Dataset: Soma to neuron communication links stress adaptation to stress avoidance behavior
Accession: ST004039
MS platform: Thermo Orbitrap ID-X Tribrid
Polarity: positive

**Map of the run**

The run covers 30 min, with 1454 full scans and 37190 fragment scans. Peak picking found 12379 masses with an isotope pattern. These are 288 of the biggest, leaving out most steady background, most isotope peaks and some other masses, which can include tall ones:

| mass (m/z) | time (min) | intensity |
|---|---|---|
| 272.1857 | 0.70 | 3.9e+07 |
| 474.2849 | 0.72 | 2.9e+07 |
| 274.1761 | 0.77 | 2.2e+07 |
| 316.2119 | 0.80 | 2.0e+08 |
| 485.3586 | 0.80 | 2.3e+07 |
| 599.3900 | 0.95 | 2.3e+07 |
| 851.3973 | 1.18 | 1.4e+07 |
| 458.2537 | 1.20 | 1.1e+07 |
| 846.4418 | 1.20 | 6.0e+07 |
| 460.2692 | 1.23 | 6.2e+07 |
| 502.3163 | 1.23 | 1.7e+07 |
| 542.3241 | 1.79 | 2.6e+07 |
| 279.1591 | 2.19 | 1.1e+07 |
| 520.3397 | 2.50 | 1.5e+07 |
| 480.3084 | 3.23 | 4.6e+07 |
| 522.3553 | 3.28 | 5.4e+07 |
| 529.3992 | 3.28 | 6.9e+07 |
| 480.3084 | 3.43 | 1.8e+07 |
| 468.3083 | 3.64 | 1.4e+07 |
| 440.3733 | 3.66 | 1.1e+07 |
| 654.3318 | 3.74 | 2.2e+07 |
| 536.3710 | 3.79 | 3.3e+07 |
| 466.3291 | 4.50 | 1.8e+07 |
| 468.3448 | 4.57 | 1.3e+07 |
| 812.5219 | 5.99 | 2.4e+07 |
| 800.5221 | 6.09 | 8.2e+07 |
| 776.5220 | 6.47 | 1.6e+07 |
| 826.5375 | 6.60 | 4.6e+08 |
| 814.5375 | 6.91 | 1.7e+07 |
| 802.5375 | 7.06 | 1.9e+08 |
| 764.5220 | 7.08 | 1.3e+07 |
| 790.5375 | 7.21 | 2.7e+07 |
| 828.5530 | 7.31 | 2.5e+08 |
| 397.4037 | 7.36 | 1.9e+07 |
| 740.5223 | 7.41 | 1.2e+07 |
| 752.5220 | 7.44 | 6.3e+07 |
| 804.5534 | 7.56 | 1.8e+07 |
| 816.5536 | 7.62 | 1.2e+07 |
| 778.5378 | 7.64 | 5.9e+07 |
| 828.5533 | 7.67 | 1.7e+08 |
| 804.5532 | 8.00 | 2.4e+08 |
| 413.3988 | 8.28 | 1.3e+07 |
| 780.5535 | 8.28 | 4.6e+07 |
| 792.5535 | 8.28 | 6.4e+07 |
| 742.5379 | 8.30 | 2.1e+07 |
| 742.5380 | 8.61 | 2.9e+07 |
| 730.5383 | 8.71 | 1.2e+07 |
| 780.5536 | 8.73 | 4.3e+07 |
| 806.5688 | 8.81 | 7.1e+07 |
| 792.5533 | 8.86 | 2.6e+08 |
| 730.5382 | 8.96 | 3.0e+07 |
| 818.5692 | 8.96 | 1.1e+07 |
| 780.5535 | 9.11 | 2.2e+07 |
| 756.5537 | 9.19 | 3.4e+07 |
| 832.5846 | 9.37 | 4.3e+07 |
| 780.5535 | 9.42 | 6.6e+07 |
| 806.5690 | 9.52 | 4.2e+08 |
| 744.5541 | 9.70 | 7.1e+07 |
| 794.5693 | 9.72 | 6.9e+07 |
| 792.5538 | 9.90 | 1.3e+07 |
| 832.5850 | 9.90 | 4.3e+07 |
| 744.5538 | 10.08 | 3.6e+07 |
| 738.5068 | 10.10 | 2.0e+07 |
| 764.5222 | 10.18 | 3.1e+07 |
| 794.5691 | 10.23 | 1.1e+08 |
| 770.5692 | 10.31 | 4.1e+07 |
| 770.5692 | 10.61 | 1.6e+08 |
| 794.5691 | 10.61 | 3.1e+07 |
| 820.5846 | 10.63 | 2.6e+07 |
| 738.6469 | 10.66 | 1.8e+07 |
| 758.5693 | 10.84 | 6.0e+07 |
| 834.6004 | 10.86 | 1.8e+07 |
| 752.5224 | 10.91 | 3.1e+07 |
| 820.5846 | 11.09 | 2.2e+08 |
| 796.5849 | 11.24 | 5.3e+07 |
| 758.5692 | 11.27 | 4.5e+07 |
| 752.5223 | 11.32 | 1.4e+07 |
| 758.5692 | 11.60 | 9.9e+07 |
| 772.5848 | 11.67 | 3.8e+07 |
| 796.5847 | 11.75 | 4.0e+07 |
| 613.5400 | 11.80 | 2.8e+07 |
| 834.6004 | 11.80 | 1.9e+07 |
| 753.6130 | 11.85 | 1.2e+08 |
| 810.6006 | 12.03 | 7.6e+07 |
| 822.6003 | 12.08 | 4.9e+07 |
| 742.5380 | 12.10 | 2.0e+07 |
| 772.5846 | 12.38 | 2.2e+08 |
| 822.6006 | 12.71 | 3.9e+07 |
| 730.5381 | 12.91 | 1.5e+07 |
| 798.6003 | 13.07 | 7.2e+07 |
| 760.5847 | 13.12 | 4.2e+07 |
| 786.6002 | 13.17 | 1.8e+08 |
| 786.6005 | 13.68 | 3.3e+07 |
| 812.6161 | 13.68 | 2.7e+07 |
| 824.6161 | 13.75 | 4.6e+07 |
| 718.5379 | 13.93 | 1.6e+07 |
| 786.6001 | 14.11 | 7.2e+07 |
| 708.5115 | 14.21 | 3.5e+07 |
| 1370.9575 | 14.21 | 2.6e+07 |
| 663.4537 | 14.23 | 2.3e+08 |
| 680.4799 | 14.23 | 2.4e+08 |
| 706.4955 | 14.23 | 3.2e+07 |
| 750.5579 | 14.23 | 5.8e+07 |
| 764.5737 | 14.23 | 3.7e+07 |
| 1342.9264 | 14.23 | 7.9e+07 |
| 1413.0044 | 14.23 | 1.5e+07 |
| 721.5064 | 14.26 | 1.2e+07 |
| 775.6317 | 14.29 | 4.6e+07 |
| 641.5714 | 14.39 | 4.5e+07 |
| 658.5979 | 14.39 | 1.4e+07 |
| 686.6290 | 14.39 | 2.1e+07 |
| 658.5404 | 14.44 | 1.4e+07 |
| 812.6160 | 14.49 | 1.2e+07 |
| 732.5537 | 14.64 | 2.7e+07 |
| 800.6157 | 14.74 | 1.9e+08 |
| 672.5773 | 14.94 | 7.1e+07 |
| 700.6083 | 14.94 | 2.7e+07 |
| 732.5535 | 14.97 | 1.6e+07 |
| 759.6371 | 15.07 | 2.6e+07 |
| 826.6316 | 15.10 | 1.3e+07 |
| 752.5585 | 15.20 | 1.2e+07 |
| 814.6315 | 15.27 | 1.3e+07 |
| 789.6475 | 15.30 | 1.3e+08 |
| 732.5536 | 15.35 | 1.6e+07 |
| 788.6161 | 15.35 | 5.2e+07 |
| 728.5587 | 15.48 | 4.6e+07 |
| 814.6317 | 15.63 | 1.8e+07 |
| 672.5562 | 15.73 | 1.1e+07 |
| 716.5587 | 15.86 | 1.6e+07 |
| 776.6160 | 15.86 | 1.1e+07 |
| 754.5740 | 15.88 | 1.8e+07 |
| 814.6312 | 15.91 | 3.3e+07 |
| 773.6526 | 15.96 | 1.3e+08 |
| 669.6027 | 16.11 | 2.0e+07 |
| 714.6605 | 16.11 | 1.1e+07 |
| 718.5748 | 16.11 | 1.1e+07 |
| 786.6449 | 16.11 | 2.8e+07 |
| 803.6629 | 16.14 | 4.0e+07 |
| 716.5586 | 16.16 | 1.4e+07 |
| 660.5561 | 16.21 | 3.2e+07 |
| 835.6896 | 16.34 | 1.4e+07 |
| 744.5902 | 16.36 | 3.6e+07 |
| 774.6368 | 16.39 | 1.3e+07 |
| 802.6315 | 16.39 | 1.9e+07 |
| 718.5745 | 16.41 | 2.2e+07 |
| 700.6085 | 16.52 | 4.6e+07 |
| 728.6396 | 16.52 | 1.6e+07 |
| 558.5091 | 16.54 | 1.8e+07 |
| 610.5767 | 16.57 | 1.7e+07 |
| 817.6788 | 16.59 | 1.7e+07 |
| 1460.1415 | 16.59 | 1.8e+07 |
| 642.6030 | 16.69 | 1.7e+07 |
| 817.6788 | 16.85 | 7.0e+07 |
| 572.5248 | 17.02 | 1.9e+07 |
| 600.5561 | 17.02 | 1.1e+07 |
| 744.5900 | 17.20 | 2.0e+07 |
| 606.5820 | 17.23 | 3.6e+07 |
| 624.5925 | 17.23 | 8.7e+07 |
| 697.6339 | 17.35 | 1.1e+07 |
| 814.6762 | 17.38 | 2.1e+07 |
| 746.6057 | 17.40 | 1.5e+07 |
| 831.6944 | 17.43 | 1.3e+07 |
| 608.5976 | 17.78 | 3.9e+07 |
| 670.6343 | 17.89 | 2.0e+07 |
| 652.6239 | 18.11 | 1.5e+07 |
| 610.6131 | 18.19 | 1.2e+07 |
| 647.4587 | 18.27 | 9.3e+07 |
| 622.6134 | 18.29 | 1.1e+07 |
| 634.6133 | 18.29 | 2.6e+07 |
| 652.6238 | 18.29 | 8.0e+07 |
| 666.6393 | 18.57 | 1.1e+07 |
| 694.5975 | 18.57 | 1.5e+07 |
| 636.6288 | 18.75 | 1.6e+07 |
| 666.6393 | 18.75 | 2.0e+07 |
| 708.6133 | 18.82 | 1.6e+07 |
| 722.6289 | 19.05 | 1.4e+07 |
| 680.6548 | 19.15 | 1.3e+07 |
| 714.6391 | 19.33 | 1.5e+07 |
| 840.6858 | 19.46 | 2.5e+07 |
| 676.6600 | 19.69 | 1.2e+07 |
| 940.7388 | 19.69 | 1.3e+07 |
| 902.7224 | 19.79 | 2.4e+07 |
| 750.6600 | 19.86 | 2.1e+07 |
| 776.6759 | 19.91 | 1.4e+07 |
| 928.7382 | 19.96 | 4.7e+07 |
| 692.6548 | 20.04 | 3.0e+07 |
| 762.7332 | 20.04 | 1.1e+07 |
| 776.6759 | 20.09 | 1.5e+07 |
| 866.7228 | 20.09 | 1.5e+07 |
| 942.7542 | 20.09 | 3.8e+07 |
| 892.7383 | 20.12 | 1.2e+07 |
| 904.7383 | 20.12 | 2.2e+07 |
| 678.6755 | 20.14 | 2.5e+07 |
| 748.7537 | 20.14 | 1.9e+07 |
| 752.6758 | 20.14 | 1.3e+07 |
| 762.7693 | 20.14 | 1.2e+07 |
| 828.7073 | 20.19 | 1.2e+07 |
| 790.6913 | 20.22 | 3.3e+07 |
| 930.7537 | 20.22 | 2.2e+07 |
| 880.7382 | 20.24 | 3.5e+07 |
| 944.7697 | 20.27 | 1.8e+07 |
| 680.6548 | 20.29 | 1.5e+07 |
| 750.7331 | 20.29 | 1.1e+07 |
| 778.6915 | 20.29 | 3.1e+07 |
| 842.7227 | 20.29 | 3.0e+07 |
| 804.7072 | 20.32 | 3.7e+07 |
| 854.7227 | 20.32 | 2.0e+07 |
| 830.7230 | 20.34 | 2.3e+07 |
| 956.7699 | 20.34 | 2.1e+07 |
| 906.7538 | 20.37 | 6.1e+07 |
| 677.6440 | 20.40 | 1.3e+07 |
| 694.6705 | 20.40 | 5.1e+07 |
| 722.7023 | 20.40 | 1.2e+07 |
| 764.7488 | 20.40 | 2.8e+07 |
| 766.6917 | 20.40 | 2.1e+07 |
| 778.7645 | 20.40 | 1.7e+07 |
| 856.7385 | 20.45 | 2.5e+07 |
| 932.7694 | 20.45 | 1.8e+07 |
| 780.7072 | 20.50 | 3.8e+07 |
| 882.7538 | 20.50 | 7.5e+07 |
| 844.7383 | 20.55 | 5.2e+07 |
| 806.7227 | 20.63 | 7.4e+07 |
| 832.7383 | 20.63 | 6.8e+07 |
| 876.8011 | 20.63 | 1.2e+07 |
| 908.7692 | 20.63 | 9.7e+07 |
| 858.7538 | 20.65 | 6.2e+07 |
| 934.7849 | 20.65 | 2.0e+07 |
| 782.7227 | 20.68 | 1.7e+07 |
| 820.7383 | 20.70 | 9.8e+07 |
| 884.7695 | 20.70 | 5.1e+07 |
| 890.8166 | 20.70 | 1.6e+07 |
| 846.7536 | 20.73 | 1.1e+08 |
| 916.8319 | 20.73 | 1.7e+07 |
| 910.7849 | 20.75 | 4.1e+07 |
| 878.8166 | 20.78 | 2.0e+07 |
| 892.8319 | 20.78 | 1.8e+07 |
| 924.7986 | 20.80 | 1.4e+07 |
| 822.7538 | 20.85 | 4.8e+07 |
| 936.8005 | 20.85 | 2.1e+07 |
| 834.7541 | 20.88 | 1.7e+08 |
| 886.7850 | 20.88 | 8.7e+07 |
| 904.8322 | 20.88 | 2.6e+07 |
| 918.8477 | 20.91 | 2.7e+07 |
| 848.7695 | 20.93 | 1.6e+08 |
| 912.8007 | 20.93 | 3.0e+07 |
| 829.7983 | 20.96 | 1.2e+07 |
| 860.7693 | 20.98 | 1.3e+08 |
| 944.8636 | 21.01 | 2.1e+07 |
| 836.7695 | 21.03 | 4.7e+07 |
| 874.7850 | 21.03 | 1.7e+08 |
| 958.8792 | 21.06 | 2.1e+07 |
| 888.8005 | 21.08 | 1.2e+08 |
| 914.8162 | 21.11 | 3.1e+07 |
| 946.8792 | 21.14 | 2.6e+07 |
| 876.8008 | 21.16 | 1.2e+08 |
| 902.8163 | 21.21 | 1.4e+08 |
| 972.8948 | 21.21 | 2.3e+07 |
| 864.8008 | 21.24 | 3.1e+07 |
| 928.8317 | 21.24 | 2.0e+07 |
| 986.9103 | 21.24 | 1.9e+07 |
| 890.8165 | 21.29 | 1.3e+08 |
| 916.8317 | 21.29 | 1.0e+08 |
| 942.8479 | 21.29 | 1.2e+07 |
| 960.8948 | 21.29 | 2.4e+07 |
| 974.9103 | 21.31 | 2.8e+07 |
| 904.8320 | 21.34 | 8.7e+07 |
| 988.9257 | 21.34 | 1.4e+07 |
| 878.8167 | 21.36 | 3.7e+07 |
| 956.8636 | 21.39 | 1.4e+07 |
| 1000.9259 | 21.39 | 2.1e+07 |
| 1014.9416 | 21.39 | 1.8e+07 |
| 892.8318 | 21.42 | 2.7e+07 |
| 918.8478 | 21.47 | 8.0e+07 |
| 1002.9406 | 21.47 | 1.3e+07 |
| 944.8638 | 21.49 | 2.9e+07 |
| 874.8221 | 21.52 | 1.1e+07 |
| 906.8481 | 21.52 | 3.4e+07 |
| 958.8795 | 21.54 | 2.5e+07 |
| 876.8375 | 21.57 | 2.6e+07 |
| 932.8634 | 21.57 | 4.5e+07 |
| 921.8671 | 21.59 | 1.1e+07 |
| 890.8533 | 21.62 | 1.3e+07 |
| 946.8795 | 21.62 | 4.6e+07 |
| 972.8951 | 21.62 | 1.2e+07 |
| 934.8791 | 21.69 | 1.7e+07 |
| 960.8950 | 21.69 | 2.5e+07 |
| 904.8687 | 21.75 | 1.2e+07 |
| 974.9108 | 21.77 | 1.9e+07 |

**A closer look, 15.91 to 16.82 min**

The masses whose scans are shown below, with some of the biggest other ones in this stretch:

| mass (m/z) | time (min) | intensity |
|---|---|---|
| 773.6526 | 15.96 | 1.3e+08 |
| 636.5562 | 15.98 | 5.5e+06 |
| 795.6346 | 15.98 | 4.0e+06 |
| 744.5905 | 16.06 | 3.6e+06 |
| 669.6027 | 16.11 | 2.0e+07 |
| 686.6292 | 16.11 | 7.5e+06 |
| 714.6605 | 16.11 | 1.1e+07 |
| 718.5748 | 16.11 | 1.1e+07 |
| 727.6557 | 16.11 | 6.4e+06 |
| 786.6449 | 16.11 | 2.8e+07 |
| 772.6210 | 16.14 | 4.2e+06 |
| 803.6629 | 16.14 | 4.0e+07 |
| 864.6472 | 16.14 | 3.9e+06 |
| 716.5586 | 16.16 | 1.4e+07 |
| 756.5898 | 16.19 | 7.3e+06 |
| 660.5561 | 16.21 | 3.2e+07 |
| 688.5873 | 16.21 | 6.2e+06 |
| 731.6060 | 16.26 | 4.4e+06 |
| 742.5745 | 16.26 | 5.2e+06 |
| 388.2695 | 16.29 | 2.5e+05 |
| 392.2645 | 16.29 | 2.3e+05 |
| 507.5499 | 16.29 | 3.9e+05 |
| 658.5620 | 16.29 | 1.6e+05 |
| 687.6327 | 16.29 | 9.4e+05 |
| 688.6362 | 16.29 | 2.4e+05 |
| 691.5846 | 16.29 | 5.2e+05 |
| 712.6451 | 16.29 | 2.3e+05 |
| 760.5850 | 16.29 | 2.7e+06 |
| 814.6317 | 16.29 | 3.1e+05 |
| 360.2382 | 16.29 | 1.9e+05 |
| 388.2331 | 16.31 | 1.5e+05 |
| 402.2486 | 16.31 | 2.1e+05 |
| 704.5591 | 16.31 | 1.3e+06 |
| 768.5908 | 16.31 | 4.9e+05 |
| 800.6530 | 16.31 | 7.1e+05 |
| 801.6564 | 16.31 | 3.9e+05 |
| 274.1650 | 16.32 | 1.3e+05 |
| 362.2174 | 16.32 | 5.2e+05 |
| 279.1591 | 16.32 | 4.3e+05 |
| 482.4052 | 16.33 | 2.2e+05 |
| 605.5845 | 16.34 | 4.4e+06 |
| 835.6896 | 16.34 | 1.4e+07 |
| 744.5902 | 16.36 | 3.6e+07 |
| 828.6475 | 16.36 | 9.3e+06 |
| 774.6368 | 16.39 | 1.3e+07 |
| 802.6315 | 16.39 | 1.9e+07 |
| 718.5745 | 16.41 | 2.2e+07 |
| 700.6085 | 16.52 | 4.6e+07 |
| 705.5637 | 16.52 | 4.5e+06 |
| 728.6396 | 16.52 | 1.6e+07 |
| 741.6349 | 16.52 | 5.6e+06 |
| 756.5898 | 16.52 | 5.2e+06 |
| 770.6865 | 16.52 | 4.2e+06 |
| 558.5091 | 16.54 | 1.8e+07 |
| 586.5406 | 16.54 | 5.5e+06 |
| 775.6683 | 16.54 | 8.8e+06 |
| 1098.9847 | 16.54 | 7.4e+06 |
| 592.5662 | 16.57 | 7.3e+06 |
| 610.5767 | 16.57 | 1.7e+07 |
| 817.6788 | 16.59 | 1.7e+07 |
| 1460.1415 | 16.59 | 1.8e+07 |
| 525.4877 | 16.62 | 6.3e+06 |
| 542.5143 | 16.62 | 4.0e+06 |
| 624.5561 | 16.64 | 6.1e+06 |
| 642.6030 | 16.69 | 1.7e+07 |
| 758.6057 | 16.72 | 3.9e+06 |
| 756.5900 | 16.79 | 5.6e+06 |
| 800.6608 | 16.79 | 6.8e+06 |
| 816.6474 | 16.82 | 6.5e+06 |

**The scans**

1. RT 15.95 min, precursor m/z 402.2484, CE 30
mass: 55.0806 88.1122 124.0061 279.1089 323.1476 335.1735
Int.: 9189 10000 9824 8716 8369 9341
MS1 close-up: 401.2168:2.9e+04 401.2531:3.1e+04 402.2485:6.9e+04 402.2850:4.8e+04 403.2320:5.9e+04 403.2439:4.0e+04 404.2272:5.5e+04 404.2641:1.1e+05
Best ion formula, uncertain: C20H36NO7+. Another ion of the same compound would help confirm this. Much of the strong signal is not assigned to this ion.

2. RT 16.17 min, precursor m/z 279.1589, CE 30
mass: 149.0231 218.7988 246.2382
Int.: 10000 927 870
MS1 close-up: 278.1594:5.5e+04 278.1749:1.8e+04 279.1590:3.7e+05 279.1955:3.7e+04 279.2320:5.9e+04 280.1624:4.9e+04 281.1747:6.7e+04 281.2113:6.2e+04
Best ion formula, uncertain: C16H23O4+. Estimated probability 0.89. Class: Benzene and substituted derivatives.
Annotated peaks:
m/z 149.0231 C8H5O3+ (loss of C8H18O)
Structure candidates for C16H22O4 [M+H]+, most likely first:
Dibutyl phthalate, CCCCOC(=O)c1ccccc1C(=O)OCCCC, p=0.26
Octyl hydrogen phthalate, CCCCCCCCOC(=O)c1ccccc1C(=O)O, p=0.04
Diisobutyl phthalate, CC(C)COC(=O)c1ccccc1C(=O)OCC(C)C, p=0.04
MEHP, CCCCC(CC)COC(=O)c1ccccc1C(=O)O, p=0.03
none of these, p=0.63

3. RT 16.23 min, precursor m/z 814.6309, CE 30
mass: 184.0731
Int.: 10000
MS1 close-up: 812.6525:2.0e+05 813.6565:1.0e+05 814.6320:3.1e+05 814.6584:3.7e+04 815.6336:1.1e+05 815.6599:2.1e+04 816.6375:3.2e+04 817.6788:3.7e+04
Fragments are those of a phosphatidylcholine. Mass fits PC 38:2, C46H88NO8P, as [M+H]+. Only the total of carbons and double bonds is known.
Annotated peaks:
m/z 184.0731 C5H15NO4P+

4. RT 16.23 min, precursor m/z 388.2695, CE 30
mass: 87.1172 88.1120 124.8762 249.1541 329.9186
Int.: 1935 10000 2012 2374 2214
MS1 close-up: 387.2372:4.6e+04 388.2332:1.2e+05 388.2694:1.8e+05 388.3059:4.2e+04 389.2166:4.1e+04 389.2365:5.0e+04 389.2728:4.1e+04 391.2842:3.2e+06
Fragments with one fitting formula: 88.1120 C5H14N+. Formula candidates: C20H38NO6+, score 0.16. The spectrum may be mixed.

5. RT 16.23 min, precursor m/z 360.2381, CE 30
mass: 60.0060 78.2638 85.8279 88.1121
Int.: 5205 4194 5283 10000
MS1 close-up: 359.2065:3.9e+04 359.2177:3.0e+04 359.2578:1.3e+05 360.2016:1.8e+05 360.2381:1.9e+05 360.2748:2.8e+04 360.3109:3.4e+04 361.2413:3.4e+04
Best ion formula, uncertain: C18H34NO6+. This scan alone may not settle the call. Much of the strong signal is not assigned to this ion. The spectrum may be mixed.

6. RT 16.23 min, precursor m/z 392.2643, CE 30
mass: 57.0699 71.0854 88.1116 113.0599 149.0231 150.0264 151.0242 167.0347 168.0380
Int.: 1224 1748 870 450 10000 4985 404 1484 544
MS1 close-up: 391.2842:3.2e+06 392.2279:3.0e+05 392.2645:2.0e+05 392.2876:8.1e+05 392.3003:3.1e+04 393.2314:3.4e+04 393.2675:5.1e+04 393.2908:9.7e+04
Best ion formula, uncertain: C19H38NO7+. Another ion of the same compound would help confirm this. Estimated probability 0.78. The spectrum may be mixed.
Annotated peaks:
m/z 57.0699 C4H9+
m/z 71.0854 C5H11+
m/z 88.1116 C5H14N+
m/z 113.0599 C6H9O2+
m/z 149.0231 C8H5O3+
m/z 151.0242 C4H7O6+

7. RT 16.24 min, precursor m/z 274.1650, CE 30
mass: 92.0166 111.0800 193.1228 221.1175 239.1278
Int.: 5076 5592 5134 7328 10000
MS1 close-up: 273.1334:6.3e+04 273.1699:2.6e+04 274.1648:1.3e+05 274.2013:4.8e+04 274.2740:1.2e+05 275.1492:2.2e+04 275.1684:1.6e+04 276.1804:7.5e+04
Composition C13H24NO5+; not identified further. Estimated probability 0.90.
Annotated peaks:
m/z 111.0800 C7H11O+ (loss of C6H13NO4)
m/z 193.1228 C12H17O2+
m/z 221.1175 C13H17O3+ (loss of 2 H2O + NH3)
m/z 239.1278 C13H19O4+ (loss of H2O + NH3)

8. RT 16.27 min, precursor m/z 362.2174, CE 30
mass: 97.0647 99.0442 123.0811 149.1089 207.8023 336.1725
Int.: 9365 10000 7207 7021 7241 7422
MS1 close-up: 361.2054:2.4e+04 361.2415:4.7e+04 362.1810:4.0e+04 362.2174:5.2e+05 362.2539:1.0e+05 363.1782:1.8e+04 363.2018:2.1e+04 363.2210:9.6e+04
Composition C17H32NO7+; not identified further. This scan alone may not settle the call. Estimated probability 0.91.
Annotated peaks:
m/z 97.0647 C6H9O+
m/z 99.0442 C5H7O2+
m/z 123.0811 C8H11O+
Structure candidates for C17H28O7 [M+NH4]+, most likely first:
[6-oxo-6-(2-prop-2-enoyloxyethoxy)hexyl] 6-hydroxyhexanoate, C=CC(=O)OCCOC(=O)CCCCCOC(=O)CCCCCO, p=0.28
none of these, p=0.72

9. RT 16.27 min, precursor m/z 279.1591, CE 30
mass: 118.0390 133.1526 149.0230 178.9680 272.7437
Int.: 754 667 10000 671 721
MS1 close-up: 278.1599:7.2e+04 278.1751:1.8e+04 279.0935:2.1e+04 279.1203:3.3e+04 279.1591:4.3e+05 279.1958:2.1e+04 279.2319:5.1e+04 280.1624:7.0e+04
Composition C16H23O4+; not identified further. Estimated probability 0.95.
Annotated peaks:
m/z 149.0230 C8H5O3+ (loss of C8H18O)
Structure candidates for C16H22O4 [M+H]+, most likely first:
Dibutyl phthalate, CCCCOC(=O)c1ccccc1C(=O)OCCCC, p=0.26
Diisobutyl phthalate, CC(C)COC(=O)c1ccccc1C(=O)OCC(C)C, p=0.04
Octyl hydrogen phthalate, CCCCCCCCOC(=O)c1ccccc1C(=O)O, p=0.04
none of these, p=0.66

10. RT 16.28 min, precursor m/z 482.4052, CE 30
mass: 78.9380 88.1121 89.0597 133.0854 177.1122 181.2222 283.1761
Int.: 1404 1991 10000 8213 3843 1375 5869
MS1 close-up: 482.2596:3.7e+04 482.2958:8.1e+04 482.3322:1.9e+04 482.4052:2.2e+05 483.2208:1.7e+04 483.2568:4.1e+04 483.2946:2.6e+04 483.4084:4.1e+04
C25H56NO7+; most likely C25H52O7 as [M+NH4]+. No structure assigned. Estimated probability 0.93. Class: Organooxygen compounds.
Structure candidates for C25H52O7 [M+NH4]+, most likely first:
CCCCCCCCCCCCCOCCOCCOCCOCCOCCOCCO, p=0.28
CCCCCCCCCCCC(C)OCCOCCOCCOCCOCCOCCO (in silico), p=0.06
none of these, p=0.66

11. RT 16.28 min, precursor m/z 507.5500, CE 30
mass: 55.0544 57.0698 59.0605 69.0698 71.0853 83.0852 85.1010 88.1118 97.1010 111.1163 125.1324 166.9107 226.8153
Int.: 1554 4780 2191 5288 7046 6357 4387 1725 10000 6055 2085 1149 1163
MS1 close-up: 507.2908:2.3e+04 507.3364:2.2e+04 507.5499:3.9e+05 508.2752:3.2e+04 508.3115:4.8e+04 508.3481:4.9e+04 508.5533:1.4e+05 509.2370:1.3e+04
Best ion formula, uncertain: C35H71O+. Estimated probability 0.64.
Annotated peaks:
m/z 55.0544 C4H7+
m/z 57.0698 C4H9+
m/z 69.0698 C5H9+
m/z 71.0853 C5H11+
m/z 83.0852 C6H11+
m/z 85.1010 C6H13+
m/z 97.1010 C7H13+
m/z 111.1163 C8H15+
m/z 125.1324 C9H17+
Structure candidates for C35H70O [M+H]+, most likely first:
6-pentatriacontanone, CCCCCCCCCCCCCCCCCCCCCCCCCCCCCC(=O)CCCCC, p=0.05
18-pentatriacontanone, CCCCCCCCCCCCCCCCCC(=O)CCCCCCCCCCCCCCCCC, p=0.04
pentatriacontan-16-one, CCCCCCCCCCCCCCCCCCCC(=O)CCCCCCCCCCCCCCC, p=0.04
pentatriacontan-8-one, CCCCCCCCCCCCCCCCCCCCCCCCCCCC(=O)CCCCCCC, p=0.04
none of these, p=0.83

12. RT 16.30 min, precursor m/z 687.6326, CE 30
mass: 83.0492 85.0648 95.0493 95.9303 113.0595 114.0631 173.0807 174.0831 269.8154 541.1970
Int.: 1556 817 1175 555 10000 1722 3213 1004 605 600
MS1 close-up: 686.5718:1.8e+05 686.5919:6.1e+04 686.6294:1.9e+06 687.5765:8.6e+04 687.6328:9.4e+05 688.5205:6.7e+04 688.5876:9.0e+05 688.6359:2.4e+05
Best ion formula, uncertain: C41H84NO6+. The selected precursor is its M+1 isotope peak. Estimated probability 0.72.

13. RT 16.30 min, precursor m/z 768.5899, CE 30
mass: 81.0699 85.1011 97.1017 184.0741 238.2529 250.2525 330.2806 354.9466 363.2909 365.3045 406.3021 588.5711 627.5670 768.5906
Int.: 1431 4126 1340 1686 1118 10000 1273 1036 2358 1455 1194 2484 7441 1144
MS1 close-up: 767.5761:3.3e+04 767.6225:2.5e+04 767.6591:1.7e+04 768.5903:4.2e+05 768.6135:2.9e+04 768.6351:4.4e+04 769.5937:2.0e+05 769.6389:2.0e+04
Best ion formula, uncertain: C44H83NO7P+. Estimated probability 0.61.
Annotated peaks:
m/z 81.0699 C6H9+
m/z 85.1011 C6H13+
m/z 97.1017 C7H13+
m/z 238.2529 C16H32N+
m/z 250.2525 C17H32N+
m/z 363.2909 C26H37N+•
m/z 365.3045 C23H41O3+
m/z 588.5711 C39H74NO2+ (loss of C5H9O5P)
m/z 768.5906 C44H83NO7P+ (precursor)

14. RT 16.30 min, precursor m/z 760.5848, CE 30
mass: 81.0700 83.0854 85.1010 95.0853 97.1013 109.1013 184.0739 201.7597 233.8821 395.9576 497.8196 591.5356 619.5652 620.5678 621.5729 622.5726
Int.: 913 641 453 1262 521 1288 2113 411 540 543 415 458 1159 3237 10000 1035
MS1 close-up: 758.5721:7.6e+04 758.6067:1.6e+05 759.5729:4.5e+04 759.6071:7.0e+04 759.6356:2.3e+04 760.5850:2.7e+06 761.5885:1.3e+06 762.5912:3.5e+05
Composition C42H83NO8P+; not identified further. Estimated probability 0.92. Class: Glycerophospholipids.
Annotated peaks:
m/z 81.0700 C6H9+
m/z 83.0854 C6H11+
m/z 85.1010 C6H13+
m/z 95.0853 C7H11+
m/z 97.1013 C7H13+
m/z 109.1013 C8H13+
m/z 184.0739 C5H15NO4P+
m/z 619.5652 C40H75O4+ (loss of C2H8NO4P)

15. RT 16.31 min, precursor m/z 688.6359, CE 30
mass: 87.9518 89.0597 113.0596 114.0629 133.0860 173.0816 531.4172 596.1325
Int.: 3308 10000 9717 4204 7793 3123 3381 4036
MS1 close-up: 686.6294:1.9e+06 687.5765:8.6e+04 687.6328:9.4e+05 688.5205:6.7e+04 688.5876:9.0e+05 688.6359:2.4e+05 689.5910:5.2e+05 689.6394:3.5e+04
Best ion formula, uncertain: C41H84NO6+. The selected precursor is its M+2 isotope peak. Estimated probability 0.58. The spectrum may be mixed.

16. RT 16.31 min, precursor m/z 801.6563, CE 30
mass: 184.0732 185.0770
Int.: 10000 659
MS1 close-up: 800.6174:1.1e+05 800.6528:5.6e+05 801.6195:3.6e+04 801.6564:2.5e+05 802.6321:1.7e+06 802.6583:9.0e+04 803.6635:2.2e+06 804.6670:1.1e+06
Probably PC O-38:2, C46H90NO7P, as [M+H]+. The selected precursor is its M+1 isotope peak. Estimated probability 0.83.

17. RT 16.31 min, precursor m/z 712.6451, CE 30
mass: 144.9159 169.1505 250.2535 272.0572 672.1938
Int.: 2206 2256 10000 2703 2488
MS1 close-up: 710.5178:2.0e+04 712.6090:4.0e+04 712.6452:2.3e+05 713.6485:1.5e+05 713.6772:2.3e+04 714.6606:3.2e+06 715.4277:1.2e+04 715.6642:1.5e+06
Best ion formula, uncertain: C43H86NO6+.

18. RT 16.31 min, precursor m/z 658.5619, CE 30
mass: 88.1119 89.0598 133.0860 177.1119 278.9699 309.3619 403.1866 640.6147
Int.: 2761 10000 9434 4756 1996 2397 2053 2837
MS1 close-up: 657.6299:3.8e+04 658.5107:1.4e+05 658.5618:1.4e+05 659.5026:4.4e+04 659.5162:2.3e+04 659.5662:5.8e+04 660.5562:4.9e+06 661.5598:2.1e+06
Composition C38H76NO7+; not identified further. This scan alone may not settle the call. Estimated probability 0.91. The spectrum may be mixed.

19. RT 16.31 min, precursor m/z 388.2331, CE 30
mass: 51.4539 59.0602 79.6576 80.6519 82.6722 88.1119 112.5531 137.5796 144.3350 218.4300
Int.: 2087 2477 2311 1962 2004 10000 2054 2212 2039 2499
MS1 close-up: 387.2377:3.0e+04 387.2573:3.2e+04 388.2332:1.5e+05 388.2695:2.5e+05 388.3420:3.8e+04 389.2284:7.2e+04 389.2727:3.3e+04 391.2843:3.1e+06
Best ion formula, uncertain: C19H34NO7+. Another ion of the same compound would help confirm this. Much of the strong signal is not assigned to this ion. The spectrum may be mixed.

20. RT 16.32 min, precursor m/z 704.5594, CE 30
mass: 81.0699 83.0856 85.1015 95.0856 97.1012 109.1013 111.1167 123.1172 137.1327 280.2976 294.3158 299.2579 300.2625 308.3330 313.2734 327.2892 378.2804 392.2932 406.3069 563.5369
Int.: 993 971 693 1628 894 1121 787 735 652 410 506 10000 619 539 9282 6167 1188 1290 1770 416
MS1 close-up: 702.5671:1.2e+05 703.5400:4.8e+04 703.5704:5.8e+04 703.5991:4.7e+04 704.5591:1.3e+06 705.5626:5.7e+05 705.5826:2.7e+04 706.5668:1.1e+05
Tentatively the lipid PE O-34:1 (C39H78NO7P, [M+H]+). Estimated probability 0.95.
Annotated peaks:
m/z 81.0699 C6H9+
m/z 83.0856 C6H11+
m/z 85.1015 C6H13+
m/z 95.0856 C7H11+
m/z 97.1012 C7H13+
m/z 109.1013 C8H13+
m/z 111.1167 C8H15+
m/z 123.1172 C9H15+
m/z 137.1327 C10H17+
m/z 294.3158 C20H40N+
m/z 299.2579 C18H35O3+
m/z 313.2734 C19H37O3+
m/z 327.2892 C20H39O3+
m/z 406.3069 C21H45NO4P+

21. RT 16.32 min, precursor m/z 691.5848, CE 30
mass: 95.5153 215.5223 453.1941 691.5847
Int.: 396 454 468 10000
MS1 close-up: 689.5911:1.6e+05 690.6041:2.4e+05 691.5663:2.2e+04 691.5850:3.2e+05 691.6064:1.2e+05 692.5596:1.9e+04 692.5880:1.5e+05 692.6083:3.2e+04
Best ion formula, uncertain: C41H80NaO6+. Another ion of the same compound would help confirm this.

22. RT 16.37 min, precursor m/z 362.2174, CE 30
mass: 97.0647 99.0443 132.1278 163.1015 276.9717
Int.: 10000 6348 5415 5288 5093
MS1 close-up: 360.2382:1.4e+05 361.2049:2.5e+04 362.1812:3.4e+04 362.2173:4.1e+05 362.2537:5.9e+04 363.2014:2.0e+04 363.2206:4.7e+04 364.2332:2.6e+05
Composition C17H32NO7+; not identified further. This scan alone may not settle the call. Estimated probability 0.91.
Annotated peaks:
m/z 97.0647 C6H9O+
m/z 99.0443 C5H7O2+
Structure candidates for C17H28O7 [M+NH4]+, most likely first:
[6-oxo-6-(2-prop-2-enoyloxyethoxy)hexyl] 6-hydroxyhexanoate, C=CC(=O)OCCOC(=O)CCCCCOC(=O)CCCCCO, p=0.28
none of these, p=0.72

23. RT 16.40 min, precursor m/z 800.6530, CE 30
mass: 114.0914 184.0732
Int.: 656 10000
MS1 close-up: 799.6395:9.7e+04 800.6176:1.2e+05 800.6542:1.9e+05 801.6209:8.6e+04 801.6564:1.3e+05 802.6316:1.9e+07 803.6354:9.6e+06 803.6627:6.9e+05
Lipid: PC O-38:2 (C46H90NO7P, [M+H]+).
Annotated peaks:
m/z 114.0914 C6H12NO+
m/z 184.0732 C5H15NO4P+

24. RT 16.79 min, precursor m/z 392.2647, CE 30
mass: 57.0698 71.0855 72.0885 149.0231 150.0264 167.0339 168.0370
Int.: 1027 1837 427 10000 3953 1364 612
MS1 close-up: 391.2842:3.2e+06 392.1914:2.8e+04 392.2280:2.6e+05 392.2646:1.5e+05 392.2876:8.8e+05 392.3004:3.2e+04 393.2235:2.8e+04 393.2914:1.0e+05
Fragments with one fitting formula: 71.0855 C5H11+, 57.0698 C4H9+. The spectrum may be mixed.

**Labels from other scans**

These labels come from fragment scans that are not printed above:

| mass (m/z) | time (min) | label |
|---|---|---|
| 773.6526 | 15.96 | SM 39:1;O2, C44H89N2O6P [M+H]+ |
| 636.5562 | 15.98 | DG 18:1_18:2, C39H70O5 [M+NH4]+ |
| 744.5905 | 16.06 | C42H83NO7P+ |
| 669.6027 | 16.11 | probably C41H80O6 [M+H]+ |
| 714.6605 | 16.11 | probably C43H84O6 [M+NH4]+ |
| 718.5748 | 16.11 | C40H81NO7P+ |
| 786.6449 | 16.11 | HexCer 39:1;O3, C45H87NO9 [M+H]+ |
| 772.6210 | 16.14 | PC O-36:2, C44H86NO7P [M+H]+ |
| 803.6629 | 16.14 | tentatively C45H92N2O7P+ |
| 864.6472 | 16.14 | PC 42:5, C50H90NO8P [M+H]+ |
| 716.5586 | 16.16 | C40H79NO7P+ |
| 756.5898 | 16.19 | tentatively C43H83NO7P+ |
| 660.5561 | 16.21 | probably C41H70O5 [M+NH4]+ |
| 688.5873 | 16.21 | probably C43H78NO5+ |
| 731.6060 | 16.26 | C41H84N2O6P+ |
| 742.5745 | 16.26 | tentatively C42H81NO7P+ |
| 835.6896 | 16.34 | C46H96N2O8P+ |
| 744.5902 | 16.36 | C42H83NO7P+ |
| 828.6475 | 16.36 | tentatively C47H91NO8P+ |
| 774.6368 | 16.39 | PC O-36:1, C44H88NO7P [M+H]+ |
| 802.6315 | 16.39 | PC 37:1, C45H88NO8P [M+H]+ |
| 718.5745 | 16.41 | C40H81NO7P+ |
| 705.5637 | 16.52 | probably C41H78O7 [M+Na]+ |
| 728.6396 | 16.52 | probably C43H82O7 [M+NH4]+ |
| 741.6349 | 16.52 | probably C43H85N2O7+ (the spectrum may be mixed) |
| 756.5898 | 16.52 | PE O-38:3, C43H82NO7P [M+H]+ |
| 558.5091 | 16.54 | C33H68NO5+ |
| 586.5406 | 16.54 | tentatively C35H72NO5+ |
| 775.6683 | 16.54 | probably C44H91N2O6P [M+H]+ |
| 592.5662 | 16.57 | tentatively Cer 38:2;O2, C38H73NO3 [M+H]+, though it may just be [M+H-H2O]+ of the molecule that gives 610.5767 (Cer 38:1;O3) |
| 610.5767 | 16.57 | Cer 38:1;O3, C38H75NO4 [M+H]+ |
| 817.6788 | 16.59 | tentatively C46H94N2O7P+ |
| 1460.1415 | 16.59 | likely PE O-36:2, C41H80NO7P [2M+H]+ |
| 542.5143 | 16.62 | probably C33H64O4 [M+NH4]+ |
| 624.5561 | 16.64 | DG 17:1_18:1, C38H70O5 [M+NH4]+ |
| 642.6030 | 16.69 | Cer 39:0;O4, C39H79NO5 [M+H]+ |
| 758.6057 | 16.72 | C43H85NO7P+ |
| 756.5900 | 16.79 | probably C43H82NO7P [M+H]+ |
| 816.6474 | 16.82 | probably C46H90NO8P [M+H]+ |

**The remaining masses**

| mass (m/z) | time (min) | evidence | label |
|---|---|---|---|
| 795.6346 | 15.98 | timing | probably [M+Na]+ of the molecule that gives 773.6526 (SM 39:1;O2) |
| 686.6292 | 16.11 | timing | probably [M+NH4]+ of the molecule that gives 669.6027 (C41H80O6) |
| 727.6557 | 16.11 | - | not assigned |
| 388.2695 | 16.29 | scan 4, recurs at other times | not assigned (perhaps background, or a peak's tail) |
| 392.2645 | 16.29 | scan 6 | tentatively C19H38NO7+ (the spectrum may be mixed) |
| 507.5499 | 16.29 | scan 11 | tentatively C35H71O+ |
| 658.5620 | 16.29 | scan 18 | probably C38H76NO7+ (the spectrum may be mixed) |
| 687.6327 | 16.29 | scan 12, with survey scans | probably an isotope peak of 686.6293 |
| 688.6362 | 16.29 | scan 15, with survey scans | probably an isotope peak of 686.6293 |
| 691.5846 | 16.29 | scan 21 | tentatively C41H80NaO6+ |
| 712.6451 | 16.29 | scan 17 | tentatively C43H86NO6+ |
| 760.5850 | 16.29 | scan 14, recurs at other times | C42H83NO8P+ (perhaps background, or a peak's tail) |
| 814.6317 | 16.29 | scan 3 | PC 38:2, C46H88NO8P [M+H]+ |
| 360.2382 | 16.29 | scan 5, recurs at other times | tentatively C18H34NO6+ (the spectrum may be mixed) (perhaps background, or a peak's tail) |
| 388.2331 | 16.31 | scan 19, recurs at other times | tentatively C19H34NO7+ (the spectrum may be mixed) (perhaps background, or a peak's tail) |
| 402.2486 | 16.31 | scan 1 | tentatively C20H36NO7+ (the spectrum may be mixed) |
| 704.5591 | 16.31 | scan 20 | tentatively PE O-34:1, C39H78NO7P [M+H]+ |
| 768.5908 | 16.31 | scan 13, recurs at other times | tentatively C44H83NO7P+ (perhaps background, or a peak's tail) |
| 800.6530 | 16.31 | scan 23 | PC O-38:2, C46H90NO7P [M+H]+ |
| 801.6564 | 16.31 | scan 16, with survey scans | probably an isotope peak of 800.6530 |
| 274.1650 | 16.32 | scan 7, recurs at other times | C13H24NO5+ (perhaps background, or a peak's tail) |
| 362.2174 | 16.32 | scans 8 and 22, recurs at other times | probably C17H32NO7+ (perhaps background, or a peak's tail) |
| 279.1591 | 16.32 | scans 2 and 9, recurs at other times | tentatively C16H23O4+ (perhaps background, or a peak's tail) |
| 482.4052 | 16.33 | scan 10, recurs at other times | probably C25H52O7 [M+NH4]+ (perhaps background, or a peak's tail) |
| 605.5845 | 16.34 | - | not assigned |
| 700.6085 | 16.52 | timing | probably [M+NH4]+ of the molecule that gives 705.5637 (C41H78O7) |
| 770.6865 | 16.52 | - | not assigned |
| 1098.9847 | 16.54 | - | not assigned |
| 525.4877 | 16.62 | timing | probably [M+H]+ of the molecule that gives 542.5143 (C33H64O4) |
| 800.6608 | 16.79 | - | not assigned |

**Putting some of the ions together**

- At 15.96 min, 2 masses probably come from one molecule, SM 39:1;O2 (C44H89N2O6P): 773.6526 [M+H]+ and 795.6346 [M+Na]+.
- At 16.11 min, 2 masses probably come from one molecule, C41H80O6: 669.6027 [M+H]+ and 686.6292 [M+NH4]+.
- At 16.52 min, 2 masses probably come from one molecule, C41H78O7: 705.5637 [M+Na]+ and 700.6085 [M+NH4]+.
- At 16.62 min, 2 masses probably come from one molecule, C33H64O4: 542.5143 [M+NH4]+ and 525.4877 [M+H]+.